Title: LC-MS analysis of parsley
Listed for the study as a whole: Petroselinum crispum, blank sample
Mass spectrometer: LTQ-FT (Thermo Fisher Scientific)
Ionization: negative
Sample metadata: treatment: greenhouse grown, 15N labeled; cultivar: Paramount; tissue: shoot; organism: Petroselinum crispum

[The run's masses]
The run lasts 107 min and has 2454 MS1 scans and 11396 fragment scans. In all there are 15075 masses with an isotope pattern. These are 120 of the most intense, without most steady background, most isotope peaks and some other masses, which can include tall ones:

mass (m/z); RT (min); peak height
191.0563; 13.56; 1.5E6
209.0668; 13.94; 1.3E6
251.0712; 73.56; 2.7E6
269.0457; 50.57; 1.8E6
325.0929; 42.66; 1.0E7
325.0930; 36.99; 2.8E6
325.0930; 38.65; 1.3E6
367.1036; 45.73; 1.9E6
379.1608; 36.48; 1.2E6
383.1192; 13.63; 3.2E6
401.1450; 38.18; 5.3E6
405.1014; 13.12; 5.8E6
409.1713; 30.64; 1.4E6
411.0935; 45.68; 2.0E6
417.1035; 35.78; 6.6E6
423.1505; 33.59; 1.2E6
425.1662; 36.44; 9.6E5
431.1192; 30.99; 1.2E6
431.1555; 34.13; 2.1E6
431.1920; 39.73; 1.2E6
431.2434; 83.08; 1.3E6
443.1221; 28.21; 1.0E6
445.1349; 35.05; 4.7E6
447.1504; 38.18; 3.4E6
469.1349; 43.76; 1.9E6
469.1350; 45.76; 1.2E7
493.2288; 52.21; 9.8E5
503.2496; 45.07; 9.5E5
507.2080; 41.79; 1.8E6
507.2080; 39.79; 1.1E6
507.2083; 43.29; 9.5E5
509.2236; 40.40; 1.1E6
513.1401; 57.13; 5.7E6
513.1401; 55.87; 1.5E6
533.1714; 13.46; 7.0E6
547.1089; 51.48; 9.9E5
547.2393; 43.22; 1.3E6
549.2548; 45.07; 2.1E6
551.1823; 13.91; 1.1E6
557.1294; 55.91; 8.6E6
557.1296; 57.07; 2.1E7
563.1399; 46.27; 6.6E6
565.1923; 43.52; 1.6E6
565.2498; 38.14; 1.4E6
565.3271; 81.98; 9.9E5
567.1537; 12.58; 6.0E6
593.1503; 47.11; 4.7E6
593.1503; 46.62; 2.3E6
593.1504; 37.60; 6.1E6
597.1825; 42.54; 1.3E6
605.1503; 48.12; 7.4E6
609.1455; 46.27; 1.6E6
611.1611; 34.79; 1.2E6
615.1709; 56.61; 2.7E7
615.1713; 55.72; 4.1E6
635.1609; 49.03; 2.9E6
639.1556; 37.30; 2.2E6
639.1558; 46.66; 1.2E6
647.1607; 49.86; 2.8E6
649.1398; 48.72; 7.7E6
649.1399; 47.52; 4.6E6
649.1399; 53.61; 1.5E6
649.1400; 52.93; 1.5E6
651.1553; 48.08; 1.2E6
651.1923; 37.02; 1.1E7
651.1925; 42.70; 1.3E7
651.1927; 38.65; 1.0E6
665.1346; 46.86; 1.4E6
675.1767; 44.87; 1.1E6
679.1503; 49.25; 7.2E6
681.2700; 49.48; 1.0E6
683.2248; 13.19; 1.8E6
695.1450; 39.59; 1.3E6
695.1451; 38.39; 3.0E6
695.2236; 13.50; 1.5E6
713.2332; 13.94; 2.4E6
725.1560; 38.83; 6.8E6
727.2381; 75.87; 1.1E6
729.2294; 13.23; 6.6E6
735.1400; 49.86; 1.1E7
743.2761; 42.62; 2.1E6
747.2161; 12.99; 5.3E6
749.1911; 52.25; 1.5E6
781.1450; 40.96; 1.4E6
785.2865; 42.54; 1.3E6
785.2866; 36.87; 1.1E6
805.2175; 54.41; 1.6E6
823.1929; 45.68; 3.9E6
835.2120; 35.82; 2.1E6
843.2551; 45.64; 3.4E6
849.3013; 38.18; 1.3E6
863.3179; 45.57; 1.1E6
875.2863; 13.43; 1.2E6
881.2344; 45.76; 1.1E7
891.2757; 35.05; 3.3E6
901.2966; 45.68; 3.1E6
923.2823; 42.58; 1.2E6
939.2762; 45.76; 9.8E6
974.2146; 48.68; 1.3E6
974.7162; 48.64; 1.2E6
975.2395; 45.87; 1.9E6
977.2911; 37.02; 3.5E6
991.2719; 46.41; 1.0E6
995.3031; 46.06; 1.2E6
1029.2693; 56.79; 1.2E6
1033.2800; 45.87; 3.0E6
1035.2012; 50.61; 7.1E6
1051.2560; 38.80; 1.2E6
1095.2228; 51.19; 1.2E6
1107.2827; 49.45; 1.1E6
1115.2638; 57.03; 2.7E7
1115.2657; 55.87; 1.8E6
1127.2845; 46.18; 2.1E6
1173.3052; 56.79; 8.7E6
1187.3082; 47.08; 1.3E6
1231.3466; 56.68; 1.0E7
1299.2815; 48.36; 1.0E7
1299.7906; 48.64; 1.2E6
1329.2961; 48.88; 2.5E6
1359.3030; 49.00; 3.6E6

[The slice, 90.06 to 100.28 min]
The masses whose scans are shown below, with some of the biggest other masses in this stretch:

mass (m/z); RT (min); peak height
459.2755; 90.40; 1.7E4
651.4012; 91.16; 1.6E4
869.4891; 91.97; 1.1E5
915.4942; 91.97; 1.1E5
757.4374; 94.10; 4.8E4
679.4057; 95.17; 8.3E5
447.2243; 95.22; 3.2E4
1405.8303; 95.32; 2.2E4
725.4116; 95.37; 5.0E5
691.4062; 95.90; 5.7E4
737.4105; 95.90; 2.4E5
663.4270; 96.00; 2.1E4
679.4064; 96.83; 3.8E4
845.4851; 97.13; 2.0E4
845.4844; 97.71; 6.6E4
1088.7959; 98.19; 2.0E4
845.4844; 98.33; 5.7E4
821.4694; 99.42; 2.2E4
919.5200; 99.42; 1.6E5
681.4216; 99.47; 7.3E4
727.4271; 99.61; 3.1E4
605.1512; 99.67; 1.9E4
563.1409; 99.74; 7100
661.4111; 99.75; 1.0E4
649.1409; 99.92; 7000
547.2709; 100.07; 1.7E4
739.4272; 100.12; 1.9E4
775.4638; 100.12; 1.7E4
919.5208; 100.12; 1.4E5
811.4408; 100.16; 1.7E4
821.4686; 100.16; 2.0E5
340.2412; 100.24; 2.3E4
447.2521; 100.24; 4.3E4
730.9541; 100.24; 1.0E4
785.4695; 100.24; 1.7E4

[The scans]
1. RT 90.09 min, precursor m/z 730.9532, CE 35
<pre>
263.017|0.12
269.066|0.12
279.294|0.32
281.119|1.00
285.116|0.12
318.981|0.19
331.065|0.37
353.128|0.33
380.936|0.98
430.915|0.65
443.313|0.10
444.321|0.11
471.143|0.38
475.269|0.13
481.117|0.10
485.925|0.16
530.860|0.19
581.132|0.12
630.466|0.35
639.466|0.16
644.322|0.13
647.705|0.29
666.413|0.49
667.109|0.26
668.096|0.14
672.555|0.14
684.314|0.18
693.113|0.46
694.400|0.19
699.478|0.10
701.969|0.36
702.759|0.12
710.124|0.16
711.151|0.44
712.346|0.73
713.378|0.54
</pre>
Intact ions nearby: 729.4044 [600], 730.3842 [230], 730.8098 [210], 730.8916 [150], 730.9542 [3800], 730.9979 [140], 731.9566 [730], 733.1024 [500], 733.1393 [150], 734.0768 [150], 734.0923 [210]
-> Tentative composition C21H17O25P2-. Much of the strong signal is not assigned to this ion.

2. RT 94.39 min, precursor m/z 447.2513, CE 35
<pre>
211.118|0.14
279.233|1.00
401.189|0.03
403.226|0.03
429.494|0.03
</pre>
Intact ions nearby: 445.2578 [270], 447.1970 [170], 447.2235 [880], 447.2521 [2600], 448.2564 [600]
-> Tentative composition C22H40O7P-.
Fragment ions: 279.233 C18H31O2-
Structure candidates for C22H41O7P [M-H]-, most likely first: CCCCCC=CCC=CCCCCCCCC(=O)OCC(O)COP(=O)(O)OC, p=43%; not listed, p=57%

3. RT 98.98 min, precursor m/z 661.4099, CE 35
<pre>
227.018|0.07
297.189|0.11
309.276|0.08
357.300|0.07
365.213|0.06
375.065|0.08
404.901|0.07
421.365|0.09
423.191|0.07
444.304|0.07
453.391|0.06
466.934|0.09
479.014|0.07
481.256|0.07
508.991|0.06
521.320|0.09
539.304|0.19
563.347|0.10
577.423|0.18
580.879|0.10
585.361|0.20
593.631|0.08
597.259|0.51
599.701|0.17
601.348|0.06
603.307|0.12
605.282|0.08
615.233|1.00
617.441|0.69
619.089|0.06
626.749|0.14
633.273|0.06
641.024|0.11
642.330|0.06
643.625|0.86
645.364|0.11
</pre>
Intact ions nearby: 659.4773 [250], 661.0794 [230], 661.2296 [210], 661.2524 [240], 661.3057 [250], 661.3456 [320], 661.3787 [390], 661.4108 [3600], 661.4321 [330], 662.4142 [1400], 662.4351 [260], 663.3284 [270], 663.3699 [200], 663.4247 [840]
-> Tentative composition C41H57O7-. This scan alone may not settle the call. Much of the strong signal is not assigned to this ion.

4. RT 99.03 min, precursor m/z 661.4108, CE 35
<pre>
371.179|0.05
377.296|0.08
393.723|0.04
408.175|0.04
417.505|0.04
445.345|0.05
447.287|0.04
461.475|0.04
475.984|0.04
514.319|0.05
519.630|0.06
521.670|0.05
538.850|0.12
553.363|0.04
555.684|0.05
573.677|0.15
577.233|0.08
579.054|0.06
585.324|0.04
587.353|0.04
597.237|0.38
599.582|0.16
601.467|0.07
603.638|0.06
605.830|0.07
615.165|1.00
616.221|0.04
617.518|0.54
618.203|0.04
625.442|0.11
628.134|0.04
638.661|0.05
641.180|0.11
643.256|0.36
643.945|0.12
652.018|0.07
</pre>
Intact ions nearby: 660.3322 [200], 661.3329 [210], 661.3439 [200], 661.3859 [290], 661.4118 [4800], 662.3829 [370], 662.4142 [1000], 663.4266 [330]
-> Tentative composition C41H57O7-. This scan alone may not settle the call. Much of the strong signal is not assigned to this ion.

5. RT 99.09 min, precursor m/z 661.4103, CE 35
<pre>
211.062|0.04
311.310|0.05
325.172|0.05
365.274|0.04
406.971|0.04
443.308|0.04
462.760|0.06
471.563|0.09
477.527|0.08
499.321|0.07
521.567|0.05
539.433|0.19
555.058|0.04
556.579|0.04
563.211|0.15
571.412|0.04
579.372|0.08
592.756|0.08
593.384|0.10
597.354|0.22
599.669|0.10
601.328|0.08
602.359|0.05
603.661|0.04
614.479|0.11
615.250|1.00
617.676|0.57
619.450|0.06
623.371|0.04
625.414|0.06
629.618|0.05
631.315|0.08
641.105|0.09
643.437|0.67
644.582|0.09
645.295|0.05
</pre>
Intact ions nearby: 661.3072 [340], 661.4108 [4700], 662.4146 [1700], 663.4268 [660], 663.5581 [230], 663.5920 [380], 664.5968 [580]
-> Tentative composition C41H57O7-. This scan alone may not settle the call. Much of the strong signal is not assigned to this ion.

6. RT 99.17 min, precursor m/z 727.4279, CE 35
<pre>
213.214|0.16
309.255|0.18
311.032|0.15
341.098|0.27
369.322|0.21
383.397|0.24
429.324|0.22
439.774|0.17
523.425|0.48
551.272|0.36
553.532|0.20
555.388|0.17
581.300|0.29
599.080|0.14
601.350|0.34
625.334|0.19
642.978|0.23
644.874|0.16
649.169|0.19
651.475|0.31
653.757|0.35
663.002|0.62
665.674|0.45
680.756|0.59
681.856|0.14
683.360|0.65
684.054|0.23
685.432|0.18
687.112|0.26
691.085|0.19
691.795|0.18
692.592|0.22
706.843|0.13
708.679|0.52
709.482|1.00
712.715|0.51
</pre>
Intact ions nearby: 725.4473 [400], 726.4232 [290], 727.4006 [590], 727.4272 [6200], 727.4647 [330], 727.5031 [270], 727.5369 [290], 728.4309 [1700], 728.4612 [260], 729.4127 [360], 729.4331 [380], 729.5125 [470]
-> Tentative composition C38H63O13-. Another ion of the same compound would help confirm this. Much of the strong signal is not assigned to this ion.

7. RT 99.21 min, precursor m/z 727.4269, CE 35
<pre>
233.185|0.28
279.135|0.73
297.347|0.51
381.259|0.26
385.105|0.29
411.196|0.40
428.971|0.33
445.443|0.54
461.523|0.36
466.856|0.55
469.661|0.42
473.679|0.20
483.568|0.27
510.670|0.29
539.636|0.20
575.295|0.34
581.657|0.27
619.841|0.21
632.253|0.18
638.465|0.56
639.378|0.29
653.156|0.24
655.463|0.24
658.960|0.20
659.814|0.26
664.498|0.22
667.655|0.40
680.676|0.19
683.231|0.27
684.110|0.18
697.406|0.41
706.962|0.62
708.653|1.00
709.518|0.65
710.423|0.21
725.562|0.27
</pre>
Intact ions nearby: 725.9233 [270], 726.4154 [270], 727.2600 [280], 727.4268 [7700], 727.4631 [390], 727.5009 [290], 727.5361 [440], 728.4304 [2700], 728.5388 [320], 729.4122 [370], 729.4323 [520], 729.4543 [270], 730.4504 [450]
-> Tentative composition C38H63O13-. Another ion of the same compound would help confirm this. Much of the strong signal is not assigned to this ion.

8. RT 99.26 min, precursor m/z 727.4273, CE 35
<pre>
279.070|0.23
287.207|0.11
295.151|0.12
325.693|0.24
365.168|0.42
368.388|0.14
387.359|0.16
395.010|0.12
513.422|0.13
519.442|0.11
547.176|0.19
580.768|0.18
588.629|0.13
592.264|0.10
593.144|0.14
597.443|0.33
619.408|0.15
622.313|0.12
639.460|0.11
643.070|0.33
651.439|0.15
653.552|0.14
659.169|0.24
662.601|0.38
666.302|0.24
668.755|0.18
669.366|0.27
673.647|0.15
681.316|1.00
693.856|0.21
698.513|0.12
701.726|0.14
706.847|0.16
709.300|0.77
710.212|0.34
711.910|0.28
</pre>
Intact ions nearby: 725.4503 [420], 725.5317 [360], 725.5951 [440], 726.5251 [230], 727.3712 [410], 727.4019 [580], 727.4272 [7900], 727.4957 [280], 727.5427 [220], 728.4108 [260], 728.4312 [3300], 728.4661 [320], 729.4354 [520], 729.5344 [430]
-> Tentative composition C38H63O13-. Another ion of the same compound would help confirm this. Much of the strong signal is not assigned to this ion.

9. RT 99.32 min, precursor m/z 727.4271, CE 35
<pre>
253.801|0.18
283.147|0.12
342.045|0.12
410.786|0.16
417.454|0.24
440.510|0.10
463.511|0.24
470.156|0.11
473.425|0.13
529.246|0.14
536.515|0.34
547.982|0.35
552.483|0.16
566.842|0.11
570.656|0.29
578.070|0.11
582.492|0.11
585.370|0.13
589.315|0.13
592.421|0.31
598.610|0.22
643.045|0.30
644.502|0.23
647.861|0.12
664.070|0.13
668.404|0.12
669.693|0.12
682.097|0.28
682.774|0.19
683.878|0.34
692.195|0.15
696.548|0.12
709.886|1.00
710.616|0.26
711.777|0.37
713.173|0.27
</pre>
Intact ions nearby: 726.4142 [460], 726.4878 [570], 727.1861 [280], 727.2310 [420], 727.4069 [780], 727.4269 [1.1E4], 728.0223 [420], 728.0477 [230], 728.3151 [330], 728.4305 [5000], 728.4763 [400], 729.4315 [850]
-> Tentative composition C38H63O13-. Another ion of the same compound would help confirm this. Much of the strong signal is not assigned to this ion.

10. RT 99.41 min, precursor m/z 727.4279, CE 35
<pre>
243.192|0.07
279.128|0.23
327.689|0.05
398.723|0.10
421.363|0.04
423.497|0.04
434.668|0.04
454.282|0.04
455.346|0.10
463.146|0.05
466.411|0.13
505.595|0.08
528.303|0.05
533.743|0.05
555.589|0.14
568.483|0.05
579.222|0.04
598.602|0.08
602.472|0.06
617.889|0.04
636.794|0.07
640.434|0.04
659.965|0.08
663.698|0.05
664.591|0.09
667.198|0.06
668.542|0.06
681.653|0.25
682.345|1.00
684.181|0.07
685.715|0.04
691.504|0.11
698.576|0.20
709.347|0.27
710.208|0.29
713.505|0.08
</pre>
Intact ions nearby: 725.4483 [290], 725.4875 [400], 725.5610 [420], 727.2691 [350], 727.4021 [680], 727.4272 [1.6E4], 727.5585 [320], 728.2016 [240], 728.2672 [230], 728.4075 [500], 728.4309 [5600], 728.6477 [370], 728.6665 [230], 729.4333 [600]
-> Tentative composition C38H63O13-. Another ion of the same compound would help confirm this. Much of the strong signal is not assigned to this ion.

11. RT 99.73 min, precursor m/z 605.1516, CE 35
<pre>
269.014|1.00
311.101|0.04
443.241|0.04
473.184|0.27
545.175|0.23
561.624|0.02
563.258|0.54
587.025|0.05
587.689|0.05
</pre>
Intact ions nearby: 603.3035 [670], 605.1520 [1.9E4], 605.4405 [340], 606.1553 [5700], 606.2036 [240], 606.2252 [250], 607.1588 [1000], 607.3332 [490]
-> Tentative composition C28H29O15-. This scan alone may not settle the call.

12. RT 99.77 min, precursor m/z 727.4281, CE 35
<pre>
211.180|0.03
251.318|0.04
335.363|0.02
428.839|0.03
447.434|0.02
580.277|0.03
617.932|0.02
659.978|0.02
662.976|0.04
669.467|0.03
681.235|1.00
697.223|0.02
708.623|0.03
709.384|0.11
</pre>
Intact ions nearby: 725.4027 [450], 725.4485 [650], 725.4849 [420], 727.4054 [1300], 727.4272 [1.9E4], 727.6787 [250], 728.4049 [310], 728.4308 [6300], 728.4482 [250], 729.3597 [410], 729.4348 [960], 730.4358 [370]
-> Tentative composition C38H63O13-. Another ion of the same compound would help confirm this. Much of the strong signal is not assigned to this ion.

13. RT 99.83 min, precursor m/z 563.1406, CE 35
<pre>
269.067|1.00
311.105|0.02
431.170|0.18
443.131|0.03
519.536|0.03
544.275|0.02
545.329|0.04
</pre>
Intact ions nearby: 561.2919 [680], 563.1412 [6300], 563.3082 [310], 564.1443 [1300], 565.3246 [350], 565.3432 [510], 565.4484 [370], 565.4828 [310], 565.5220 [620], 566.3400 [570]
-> Tentative composition C26H27O14-. This scan alone may not settle the call.
Fragment ions: 431.170 C23H27O8-; 269.067 C12H13O7-
Structure candidates for C26H28O14 [M-H]-, most likely first: Schaftoside, O=c1cc(-c2ccc(O)cc2)oc2c(C3OCC(O)C(O)C3O)c(O)c(C3OC(CO)C(O)C(O)C3O)c(O)c12, p=11%; Isoschaftoside, O=c1cc(-c2ccc(O)cc2)oc2c(C3OC(CO)C(O)C(O)C3O)c(O)c(C3OCC(O)C(O)C3O)c(O)c12, p=3%; not listed, p=86%

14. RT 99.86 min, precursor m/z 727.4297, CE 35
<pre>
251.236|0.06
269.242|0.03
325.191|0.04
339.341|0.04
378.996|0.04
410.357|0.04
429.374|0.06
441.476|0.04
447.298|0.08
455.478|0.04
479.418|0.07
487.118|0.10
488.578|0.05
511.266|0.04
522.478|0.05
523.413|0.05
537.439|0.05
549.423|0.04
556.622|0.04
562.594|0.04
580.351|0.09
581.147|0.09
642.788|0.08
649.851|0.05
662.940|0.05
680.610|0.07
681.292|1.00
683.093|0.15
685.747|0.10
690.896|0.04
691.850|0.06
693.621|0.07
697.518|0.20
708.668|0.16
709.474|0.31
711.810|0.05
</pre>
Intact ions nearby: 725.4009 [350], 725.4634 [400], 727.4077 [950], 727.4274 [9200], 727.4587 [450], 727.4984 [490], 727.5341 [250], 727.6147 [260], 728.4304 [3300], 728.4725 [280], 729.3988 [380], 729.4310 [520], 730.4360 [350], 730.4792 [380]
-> Tentative composition C38H63O13-. Another ion of the same compound would help confirm this. Much of the strong signal is not assigned to this ion.

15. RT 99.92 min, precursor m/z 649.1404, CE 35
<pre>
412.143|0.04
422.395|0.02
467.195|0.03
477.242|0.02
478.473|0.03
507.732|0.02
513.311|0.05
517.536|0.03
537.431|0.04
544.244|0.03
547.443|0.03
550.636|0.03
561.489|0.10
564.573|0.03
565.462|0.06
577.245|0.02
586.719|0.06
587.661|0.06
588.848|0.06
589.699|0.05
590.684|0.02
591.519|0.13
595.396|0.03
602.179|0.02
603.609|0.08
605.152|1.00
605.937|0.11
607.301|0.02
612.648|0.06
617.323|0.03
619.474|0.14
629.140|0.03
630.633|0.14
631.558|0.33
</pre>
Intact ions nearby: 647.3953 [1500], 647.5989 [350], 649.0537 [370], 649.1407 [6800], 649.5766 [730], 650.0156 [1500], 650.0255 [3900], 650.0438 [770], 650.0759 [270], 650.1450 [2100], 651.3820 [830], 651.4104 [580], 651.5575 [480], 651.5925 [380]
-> Tentative composition C29H29O17-.
Fragment ions: 605.152 C28H29O15-
Structure candidates for C29H30O17 [M-H]-, most likely first: Malonylapiin, O=C(O)CC(=O)OCC1OC(Oc2cc(O)c3c(=O)cc(-c4ccc(O)cc4)oc3c2)C(OC2OCC(O)(CO)C2O)C(O)C1O, p=15%; not listed, p=85%

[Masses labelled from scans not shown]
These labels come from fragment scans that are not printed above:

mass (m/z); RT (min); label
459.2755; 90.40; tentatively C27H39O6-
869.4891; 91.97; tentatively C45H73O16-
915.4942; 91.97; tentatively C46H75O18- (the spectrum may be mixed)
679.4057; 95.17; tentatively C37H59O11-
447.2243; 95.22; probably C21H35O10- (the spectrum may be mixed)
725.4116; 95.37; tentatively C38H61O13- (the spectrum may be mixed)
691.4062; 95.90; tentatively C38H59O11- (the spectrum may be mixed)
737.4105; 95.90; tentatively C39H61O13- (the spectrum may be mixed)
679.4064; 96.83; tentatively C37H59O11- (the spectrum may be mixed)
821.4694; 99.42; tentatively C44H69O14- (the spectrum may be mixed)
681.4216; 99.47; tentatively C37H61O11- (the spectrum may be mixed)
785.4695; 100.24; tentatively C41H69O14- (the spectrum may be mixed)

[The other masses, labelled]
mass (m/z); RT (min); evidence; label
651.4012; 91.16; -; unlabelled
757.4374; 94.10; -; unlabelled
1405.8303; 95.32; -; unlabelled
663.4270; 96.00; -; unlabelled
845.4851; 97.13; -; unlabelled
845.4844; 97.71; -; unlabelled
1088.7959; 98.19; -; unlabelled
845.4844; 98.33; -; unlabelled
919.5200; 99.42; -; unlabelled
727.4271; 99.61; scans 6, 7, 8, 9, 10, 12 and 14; tentatively C38H63O13- (the spectrum may be mixed)
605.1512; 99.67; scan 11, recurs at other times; tentatively C28H29O15- (perhaps background, or a peak's tail)
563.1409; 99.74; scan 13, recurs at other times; tentatively C26H27O14- (perhaps background, or a peak's tail)
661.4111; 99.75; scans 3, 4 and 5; tentatively C41H57O7- (the spectrum may be mixed)
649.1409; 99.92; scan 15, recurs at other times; tentatively C29H29O17- (perhaps background, or a peak's tail)
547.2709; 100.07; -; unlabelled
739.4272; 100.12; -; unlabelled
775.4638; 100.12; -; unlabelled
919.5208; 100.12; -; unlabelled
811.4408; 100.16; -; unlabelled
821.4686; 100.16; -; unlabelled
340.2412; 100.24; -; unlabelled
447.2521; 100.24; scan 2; tentatively C22H40O7P-
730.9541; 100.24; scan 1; tentatively C21H17O25P2- (the spectrum may be mixed)